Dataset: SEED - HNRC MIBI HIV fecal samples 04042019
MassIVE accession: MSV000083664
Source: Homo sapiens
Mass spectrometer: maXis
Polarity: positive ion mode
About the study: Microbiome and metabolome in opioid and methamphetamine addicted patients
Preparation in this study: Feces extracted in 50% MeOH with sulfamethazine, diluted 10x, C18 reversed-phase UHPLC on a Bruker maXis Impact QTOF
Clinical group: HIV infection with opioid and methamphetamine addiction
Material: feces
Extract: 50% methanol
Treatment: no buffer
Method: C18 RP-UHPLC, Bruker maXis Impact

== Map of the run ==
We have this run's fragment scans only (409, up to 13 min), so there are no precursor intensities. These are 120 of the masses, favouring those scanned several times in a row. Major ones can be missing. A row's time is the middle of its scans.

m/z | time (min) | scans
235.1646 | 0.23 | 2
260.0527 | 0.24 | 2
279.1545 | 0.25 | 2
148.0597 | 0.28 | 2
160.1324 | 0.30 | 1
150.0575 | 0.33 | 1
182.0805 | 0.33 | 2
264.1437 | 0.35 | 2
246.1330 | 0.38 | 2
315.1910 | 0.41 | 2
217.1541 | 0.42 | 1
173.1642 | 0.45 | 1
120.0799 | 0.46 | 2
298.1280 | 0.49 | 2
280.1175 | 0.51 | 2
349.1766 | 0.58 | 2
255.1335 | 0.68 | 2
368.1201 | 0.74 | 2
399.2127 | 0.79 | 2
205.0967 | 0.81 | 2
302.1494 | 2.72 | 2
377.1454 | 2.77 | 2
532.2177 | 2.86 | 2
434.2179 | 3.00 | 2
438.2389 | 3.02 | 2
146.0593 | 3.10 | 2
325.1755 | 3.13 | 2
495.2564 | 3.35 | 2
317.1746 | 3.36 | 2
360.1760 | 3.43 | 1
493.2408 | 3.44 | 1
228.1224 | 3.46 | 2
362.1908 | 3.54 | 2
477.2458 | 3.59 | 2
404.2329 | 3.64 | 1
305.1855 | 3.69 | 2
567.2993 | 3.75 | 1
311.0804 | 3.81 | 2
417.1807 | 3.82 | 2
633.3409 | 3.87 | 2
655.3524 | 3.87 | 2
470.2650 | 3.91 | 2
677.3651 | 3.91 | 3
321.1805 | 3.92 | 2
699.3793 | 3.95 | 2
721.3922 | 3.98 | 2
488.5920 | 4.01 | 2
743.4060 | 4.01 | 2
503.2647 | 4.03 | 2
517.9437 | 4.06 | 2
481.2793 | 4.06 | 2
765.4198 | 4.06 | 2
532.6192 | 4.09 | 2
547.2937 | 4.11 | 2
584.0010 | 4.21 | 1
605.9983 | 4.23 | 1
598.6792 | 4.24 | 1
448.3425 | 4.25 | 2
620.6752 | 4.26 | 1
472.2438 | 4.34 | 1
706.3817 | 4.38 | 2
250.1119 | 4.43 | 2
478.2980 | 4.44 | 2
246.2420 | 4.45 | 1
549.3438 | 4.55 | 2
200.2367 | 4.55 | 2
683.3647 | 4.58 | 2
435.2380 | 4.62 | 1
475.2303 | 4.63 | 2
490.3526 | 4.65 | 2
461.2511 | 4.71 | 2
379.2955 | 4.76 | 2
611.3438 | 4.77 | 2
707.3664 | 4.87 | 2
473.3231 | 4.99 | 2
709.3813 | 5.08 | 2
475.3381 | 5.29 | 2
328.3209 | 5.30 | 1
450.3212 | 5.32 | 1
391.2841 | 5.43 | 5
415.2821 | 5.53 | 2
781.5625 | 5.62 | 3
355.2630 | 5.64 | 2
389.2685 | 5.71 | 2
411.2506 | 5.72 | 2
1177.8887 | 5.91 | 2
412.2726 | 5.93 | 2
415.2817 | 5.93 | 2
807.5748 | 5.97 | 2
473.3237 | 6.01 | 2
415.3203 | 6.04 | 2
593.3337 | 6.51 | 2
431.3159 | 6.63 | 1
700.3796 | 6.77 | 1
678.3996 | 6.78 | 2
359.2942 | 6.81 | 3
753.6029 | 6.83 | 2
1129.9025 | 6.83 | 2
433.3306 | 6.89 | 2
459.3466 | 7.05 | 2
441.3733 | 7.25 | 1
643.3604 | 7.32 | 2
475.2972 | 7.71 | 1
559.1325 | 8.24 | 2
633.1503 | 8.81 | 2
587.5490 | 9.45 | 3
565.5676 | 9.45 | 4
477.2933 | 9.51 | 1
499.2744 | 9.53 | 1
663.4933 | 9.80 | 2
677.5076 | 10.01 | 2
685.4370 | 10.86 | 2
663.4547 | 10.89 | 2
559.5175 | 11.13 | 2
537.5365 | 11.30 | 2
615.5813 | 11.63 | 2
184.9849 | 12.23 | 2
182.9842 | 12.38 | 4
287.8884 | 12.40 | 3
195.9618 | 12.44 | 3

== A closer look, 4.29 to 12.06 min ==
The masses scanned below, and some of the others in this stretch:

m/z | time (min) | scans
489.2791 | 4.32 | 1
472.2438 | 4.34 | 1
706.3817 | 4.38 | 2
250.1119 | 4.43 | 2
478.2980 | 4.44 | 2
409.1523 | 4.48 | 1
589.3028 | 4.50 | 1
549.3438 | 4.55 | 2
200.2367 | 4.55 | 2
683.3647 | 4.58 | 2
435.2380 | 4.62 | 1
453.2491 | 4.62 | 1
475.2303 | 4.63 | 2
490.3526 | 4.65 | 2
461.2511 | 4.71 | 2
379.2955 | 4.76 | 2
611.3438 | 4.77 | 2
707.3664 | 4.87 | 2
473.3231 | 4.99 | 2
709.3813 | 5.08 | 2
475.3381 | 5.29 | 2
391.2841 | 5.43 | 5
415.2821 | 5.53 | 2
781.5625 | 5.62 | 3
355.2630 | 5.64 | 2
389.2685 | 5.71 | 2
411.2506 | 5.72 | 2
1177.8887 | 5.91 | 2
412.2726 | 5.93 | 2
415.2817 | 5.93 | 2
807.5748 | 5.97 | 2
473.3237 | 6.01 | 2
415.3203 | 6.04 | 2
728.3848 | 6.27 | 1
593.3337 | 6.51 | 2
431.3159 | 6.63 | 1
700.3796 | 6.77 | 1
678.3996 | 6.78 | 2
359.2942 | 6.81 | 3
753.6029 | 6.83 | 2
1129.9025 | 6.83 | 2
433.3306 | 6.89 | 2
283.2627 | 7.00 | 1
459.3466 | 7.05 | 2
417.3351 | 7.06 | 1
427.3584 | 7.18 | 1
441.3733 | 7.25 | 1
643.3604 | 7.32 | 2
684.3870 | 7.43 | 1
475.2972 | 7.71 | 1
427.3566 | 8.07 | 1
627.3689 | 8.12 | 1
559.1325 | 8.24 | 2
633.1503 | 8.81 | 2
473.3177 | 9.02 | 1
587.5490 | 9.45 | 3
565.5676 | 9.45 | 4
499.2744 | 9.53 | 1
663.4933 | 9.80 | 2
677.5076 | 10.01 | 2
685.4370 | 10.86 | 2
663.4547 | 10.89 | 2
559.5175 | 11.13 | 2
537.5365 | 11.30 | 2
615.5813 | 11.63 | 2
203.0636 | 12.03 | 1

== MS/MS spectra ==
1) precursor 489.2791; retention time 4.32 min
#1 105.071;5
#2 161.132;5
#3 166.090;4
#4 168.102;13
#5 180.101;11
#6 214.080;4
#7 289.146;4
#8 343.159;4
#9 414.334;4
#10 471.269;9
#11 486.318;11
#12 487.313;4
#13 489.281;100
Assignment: Ion formula probably C26H42NaO7+. Another ion of the same compound would help confirm this.

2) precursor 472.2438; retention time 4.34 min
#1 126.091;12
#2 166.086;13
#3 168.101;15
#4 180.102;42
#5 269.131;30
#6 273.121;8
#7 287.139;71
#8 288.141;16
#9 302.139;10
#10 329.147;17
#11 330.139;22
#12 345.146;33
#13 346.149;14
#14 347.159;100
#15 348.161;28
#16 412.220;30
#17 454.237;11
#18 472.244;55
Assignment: Ion C25H34N3O6+, likely [M+H]+ of C25H33N3O6; structure open.
Peaks: 412.220 C23H30N3O4+ (C2H4O2 lost); 347.159 C18H23N2O5+; 345.146 C23H21O3+; 329.147 C18H21N2O4+; 273.121 C15H17N2O3+; 180.102 C10H14NO2+; 168.101 C9H14NO2+; 166.086 C9H12NO2+; 126.091 C7H12NO+

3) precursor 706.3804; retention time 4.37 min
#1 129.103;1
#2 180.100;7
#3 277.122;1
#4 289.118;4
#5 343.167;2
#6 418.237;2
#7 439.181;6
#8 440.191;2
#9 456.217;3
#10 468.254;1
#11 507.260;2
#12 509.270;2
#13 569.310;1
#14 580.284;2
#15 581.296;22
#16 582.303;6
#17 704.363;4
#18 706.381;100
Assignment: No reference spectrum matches. Formula: undetermined.

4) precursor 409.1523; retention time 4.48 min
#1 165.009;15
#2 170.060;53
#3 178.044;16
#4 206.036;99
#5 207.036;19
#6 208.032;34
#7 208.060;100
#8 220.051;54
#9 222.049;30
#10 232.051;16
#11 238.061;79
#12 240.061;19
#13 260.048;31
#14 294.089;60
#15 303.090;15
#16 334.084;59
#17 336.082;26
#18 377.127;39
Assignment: [M+H]+ of C20H25ClN2O5. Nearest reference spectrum amlodipine, CCOC(=O)C1=C(COCCN)NC(C)=C(C(=O)OC)C1c1ccccc1Cl; the fit is partial, so an isomer is as likely. The isomer CCOC(=O)C1=C(COCCN)N=C(C)C(C(=O)OC)C1c1ccccc1Cl fits about as well.
Peaks: 294.089 C15H17ClNO3+; 240.061 C8H15ClNO5+; 238.061 C12H13ClNO2+; 232.051 C13H11ClNO+; 220.051 C12H11ClNO+; 208.060 C10H10NO4+; 206.036 C11H9ClNO+; 170.060 C8H11ClN2+•; 165.009 C9H6ClO+

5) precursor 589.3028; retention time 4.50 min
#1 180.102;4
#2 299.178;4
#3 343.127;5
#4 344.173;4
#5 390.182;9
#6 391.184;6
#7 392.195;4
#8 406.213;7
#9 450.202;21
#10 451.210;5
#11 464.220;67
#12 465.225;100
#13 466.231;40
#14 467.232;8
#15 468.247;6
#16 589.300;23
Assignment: Ion C33H41N4O6+, likely [M+H]+ of C33H40N4O6; structure open. Likely class: Tetrapyrroles and derivatives.
Peaks: 589.300 C33H41N4O6+ precursor; 468.247 C26H34N3O5+; 465.225 C28H33O6+; 464.220 C31H30NO3+; 451.210 C27H31O6+; 450.202 C30H28NO3+; 406.213 C29H28NO+; 391.184 C20H27N2O6+; 344.173 C22H22N3O+; 343.127 C18H19N2O5+
Possible structures for C33H40N4O6 [M+H]+ (probability): CCC1=C(C)C(=CC2=NC(=Cc3[nH]c(CC4NC(=O)C(C)=C4CC)c(C)c3CCC(=O)O)C(CCC(=O)O)=C2C)NC1=O (in silico): 0.14; something else: 0.86

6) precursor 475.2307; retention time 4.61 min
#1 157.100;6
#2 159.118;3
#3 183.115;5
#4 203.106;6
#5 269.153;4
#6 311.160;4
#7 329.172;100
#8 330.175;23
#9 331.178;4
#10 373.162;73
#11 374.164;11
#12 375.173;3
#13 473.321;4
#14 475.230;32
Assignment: Ion C24H36NaO8+, likely [M+Na]+ of C24H36O8; structure open.
Peaks: 475.230 C24H36NaO8+ precursor; 269.153 C18H21O2+; 203.106 C13H15O2+; 183.115 C14H15+; 157.100 C12H13+
Possible structures for C24H36O8 [M+Na]+ (probability): CCC(C)C(=O)OC1CC(C(=O)O)C=C2C=CC(C)C(CCC(O)CC(O)CC(=O)O)C21: 0.43; CCC(C)C(=O)OC1CC(O)C=C2C=CC(C)C(CCC(O)CC(O)C(C=O)C(=O)O)C21: 0.06; something else: 0.51

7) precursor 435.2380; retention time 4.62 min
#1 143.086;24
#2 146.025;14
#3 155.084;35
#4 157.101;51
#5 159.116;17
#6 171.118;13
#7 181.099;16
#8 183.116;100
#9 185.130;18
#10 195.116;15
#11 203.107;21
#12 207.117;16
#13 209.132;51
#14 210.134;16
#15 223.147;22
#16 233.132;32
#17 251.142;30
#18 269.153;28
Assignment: Ion C24H35O7+, likely [M+H]+ of C24H34O7; structure open.
Peaks: 269.153 C18H21O2+; 233.132 C18H17+; 223.147 C17H19+; 209.132 C16H17+; 195.116 C15H15+; 183.116 C14H15+; 181.099 C14H13+; 159.116 C12H15+; 157.101 C12H13+; 155.084 C12H11+
Possible structures (probability): CCC(C)C(=O)OC1CC(C(=O)O)C=C2C=CC(C)C(CCC(O)CC(O)CC(=O)O)C21 as [M+H-H2O]+: 0.13; CCC(C)C(=O)OC1CC(C(=O)O)C=C2C=CC(C)C(CCC3CC(O)CC(=O)O3)C21 as [M+H]+ (in silico): 0.08; something else: 0.79

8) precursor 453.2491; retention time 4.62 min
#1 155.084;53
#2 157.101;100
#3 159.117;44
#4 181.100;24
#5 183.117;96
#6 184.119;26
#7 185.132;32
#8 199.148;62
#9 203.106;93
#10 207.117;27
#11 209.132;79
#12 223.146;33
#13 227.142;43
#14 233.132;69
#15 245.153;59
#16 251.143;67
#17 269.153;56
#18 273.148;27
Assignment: Elutes with scan 6, and the two masses fit one molecule, C24H36O8, as [M+Na]+ there and [M+H]+ here. That would make the ion C24H37O8+.
Peaks: 273.148 C17H21O3+; 233.132 C18H17+; 227.142 C16H19O+; 223.146 C17H19+; 209.132 C16H17+; 203.106 C13H15O2+; 199.148 C15H19+; 185.132 C14H17+; 183.117 C14H15+; 181.100 C14H13+; 159.117 C12H15+; 157.101 C12H13+; 155.084 C12H11+
Possible structures for C24H36O8 [M+H]+ (probability): CCC(C)C(=O)OC1CC(C(=O)O)C=C2C=CC(C)C(CCC(O)CC(O)CC(=O)O)C21: 0.44; CCC(C)C(=O)OC1(O)C2C(=CC(C)C1(O)O)C=CC(C)C2CCC1CC(O)CC(=O)O1: 0.04; something else: 0.52

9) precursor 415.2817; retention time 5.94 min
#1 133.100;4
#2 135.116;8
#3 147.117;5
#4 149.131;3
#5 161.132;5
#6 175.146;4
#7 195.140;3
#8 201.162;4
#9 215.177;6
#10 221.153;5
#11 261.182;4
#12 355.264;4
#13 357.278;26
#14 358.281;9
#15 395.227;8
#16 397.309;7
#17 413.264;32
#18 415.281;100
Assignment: Composition C24H40NaO4+; not identified further.
Peaks: 415.281 C24H40NaO4+ precursor; 357.278 C24H37O2+; 261.182 C17H25O2+; 221.153 C14H21O2+; 215.177 C16H23+; 201.162 C15H21+; 175.146 C13H19+; 161.132 C12H17+; 149.131 C11H17+; 135.116 C10H15+; 133.100 C10H13+

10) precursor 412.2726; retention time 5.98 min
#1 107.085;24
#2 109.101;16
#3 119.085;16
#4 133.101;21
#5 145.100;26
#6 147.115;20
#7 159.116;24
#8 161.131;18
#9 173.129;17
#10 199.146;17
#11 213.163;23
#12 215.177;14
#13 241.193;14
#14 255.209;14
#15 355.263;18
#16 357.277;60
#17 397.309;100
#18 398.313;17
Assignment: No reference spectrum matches. Formula: undetermined. Small ions: 161.131 C12H17+, 159.116 C12H15+, 147.115 C11H15+, 145.100 C11H13+, 133.101 C10H13+, 119.085 C9H11+, 109.101 C8H13+, 107.085 C8H11+.

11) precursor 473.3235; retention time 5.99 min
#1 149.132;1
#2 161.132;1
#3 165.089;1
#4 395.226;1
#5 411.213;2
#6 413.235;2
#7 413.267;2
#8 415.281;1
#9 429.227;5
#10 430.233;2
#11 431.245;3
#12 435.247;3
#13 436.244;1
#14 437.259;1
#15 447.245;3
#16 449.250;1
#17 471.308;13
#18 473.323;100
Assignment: Ion formula probably C27H46NaO5+. This scan alone may not settle the call.

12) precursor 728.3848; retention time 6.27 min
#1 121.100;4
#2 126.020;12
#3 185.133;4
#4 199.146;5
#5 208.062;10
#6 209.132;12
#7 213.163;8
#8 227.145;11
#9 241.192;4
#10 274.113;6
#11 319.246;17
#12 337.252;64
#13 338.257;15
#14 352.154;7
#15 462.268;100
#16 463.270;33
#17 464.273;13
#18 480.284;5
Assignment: Formula C39H47F2N9O3 ([M+H]+), rings plus double bonds: 20. No structure assigned.
Peaks: 274.113 C15H14F2N3+; 227.145 C10H21F2O3+

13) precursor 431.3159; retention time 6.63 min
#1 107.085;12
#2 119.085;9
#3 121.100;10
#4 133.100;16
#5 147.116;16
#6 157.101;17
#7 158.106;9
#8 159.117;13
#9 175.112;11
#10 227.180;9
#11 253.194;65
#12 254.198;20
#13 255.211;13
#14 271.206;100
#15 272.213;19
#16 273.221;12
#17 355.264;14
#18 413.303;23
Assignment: Ion C27H43O4+, likely [M+H]+ of C27H42O4; structure open. Likely class: Steroids and steroid derivatives.
Peaks: 413.303 C27H41O3+ (H2O lost); 273.221 C19H29O+; 272.213 C19H28O+•; 253.194 C19H25+; 157.101 C12H13+; 147.116 C11H15+; 133.100 C10H13+; 121.100 C9H13+; 119.085 C9H11+; 107.085 C8H11+

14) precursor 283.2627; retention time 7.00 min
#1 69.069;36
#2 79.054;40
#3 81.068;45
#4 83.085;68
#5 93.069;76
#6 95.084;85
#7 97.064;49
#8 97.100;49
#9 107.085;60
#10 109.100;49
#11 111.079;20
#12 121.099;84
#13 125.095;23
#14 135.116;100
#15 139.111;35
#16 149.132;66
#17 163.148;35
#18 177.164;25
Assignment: Ion C18H35O2+, likely [M+H]+ of C18H34O2; structure open. Likely class: Fatty Acyls.
Peaks: 149.132 C11H17+; 139.111 C9H15O+; 135.116 C10H15+; 125.095 C8H13O+; 111.079 C7H11O+; 109.100 C8H13+; 107.085 C8H11+; 97.100 C7H13+; 97.064 C6H9O+; 95.084 C7H11+; 93.069 C7H9+; 83.085 C6H11+; 81.068 C6H9+; 79.054 C6H7+; 69.069 C5H9+

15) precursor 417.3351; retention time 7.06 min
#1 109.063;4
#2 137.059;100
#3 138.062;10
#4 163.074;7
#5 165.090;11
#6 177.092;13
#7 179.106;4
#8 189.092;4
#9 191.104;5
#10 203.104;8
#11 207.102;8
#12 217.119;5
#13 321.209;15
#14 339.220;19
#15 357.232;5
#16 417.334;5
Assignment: Composition C27H45O3+; not identified further. This scan alone may not settle the call.
Peaks: 417.334 C27H45O3+ precursor; 165.090 C10H13O2+; 163.074 C10H11O2+; 137.059 C8H9O2+

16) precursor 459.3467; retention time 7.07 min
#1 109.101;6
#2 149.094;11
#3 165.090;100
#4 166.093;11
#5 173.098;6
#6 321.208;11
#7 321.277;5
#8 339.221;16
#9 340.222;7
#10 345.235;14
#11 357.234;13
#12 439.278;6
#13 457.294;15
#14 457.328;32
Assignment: Ion formula probably C29H47O4+.

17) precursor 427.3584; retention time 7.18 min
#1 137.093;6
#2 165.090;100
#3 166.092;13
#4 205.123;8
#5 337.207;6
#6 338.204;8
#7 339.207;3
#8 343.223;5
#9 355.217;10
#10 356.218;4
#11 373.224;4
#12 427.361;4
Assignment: Ion C29H47O2+, likely [M+H]+ of C29H46O2; structure open. This scan alone may not settle the call.
Peaks: 165.090 C10H13O2+

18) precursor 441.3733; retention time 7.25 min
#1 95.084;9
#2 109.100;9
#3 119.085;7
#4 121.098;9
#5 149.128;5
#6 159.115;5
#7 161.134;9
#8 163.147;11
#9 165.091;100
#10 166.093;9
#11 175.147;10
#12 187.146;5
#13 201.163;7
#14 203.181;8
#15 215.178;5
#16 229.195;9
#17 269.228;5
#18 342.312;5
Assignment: Composition C30H49O2+; not identified further. This scan alone may not settle the call.

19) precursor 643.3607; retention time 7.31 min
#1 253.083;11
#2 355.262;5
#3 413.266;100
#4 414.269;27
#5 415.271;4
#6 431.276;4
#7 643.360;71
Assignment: Ion C38H52NaO7+, likely [M+Na]+ of C38H52O7; structure open.
Peaks: 643.360 C38H52NaO7+ precursor; 413.266 C26H37O4+; 355.262 C24H35O2+

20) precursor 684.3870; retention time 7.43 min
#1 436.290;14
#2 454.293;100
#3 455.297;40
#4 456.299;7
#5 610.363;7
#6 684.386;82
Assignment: Ion formula probably C40H55NNaO7+. Another ion of the same compound would help confirm this.
Peaks: 684.386 C40H55NNaO7+ precursor; 454.293 C28H40NO4+

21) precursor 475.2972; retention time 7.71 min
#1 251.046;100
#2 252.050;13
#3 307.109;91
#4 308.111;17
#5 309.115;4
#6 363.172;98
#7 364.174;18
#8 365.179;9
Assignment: Ion C28H44O4P+, likely [M+H]+ of C28H43O4P; structure open.
Peaks: 363.172 C20H28O4P+; 251.046 C12H12O4P+

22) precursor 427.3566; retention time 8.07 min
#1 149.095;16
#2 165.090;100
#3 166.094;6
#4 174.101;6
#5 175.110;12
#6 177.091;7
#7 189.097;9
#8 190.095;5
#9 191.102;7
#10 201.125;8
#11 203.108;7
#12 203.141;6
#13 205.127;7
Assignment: Ion C29H47O2+, likely [M+H]+ of C29H46O2; structure open. Likely class: Prenol lipids. This scan alone may not settle the call.
Peaks: 177.091 C11H13O2+; 175.110 C12H15O+; 165.090 C10H13O2+; 149.095 C10H13O+

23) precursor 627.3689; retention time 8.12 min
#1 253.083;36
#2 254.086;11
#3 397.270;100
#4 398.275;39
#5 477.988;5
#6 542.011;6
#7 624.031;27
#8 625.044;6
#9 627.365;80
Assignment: Ion formula probably C38H52NaO6+.

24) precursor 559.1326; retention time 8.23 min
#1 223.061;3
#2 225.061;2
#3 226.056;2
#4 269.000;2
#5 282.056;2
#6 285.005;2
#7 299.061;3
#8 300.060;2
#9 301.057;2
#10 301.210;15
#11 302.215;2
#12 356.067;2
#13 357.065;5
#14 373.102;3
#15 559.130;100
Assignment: Reads as siloxane background ion. This scan alone may not settle the call.

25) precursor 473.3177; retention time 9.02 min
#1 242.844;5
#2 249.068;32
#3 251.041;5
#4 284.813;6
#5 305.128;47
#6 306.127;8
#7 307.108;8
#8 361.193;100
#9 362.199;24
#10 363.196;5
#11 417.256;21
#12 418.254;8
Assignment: Composition C29H46O3P+; not identified further. This scan alone may not settle the call.

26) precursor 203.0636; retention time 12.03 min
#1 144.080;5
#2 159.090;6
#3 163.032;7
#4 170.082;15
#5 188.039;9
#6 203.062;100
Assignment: Ion C11H11N2S+, likely [M+H]+ of C11H10N2S; structure open.
Peaks: 203.062 C11H11N2S+ precursor; 188.039 C10H8N2S+•; 170.082 C11H10N2+•; 163.032 C8H7N2S+ (C3H4 lost); 144.080 C10H10N+ (CHNS lost)

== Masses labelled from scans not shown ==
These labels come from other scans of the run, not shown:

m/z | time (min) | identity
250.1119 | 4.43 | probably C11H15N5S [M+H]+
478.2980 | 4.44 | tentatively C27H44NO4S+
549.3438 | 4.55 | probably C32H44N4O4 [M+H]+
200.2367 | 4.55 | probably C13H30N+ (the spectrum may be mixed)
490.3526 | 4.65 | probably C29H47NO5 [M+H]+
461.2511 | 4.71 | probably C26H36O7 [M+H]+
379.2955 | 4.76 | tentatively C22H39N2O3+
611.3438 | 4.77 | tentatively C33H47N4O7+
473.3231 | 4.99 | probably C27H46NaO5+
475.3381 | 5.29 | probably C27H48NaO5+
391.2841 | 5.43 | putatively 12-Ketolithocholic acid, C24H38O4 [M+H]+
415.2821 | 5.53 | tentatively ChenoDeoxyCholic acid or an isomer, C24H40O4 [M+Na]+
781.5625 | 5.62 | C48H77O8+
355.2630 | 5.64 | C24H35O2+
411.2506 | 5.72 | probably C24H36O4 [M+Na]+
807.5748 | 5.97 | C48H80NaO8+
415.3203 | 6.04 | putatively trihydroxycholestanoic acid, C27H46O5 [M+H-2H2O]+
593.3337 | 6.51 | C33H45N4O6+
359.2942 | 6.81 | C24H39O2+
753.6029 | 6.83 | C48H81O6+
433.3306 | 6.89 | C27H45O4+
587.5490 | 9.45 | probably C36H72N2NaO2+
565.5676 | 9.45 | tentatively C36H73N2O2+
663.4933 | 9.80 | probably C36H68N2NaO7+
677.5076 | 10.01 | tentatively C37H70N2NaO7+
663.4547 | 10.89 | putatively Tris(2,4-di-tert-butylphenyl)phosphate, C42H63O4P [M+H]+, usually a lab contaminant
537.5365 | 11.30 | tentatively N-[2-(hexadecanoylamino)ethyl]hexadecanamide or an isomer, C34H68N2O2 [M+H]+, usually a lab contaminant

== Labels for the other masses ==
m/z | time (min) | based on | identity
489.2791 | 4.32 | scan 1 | tentatively C26H42NaO7+
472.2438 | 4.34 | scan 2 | probably C25H33N3O6 [M+H]+
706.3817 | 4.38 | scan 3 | unknown
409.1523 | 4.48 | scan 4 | tentatively amlodipine or an isomer, C20H25ClN2O5 [M+H]+
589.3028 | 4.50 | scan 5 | probably C33H40N4O6 [M+H]+
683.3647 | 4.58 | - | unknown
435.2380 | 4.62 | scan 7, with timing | probably [M+H-H2O]+ of the molecule that gives 453.2491 (C24H36O8)
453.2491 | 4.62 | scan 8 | probably C24H36O8 [M+H]+
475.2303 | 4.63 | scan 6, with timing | probably [M+Na]+ of the molecule that gives 453.2491 (C24H36O8)
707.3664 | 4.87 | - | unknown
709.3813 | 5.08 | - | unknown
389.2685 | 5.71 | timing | probably [M+H]+ of the molecule that gives 411.2506 (C24H36O4)
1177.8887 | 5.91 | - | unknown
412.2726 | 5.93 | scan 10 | unknown
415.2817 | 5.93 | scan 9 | C24H40NaO4+
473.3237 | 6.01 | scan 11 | tentatively C27H46NaO5+
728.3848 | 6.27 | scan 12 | probably C39H47F2N9O3 [M+H]+
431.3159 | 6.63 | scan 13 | probably C27H42O4 [M+H]+
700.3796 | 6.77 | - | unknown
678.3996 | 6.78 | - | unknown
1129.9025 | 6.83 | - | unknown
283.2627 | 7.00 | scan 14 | probably C18H34O2 [M+H]+
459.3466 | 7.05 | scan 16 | tentatively C29H47O4+
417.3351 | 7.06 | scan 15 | probably C27H45O3+
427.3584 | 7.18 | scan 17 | probably C29H46O2 [M+H]+
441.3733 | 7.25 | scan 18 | probably C30H49O2+
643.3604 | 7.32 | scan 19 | probably C38H52O7 [M+Na]+
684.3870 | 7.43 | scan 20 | tentatively C40H55NNaO7+
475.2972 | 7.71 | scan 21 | probably C28H43O4P [M+H]+
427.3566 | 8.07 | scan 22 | probably C29H46O2 [M+H]+
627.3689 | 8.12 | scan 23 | tentatively C38H52NaO6+
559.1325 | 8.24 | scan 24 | probably a siloxane background ion
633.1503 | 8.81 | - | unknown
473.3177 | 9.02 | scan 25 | probably C29H46O3P+
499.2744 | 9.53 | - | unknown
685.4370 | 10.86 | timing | probably [M+Na]+ of the molecule that gives 663.4547 (putatively Tris(2,4-di-tert-butylphenyl)phosphate), usually a lab contaminant
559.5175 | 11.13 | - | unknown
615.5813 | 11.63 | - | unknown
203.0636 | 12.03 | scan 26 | probably C11H10N2S [M+H]+

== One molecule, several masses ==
- At 4.62 min, 3 masses probably come from one molecule, C24H36O8: 453.2491 [M+H]+, 475.2303 [M+Na]+ and 435.2380 [M+H-H2O]+.
- At 5.72 min, 2 masses probably come from one molecule, C24H36O4: 411.2506 [M+Na]+ and 389.2685 [M+H]+.
- At 10.89 min, 2 masses probably come from one molecule, putatively Tris(2,4-di-tert-butylphenyl)phosphate (C42H63O4P), usually a lab contaminant: 663.4547 [M+H]+ and 685.4370 [M+Na]+.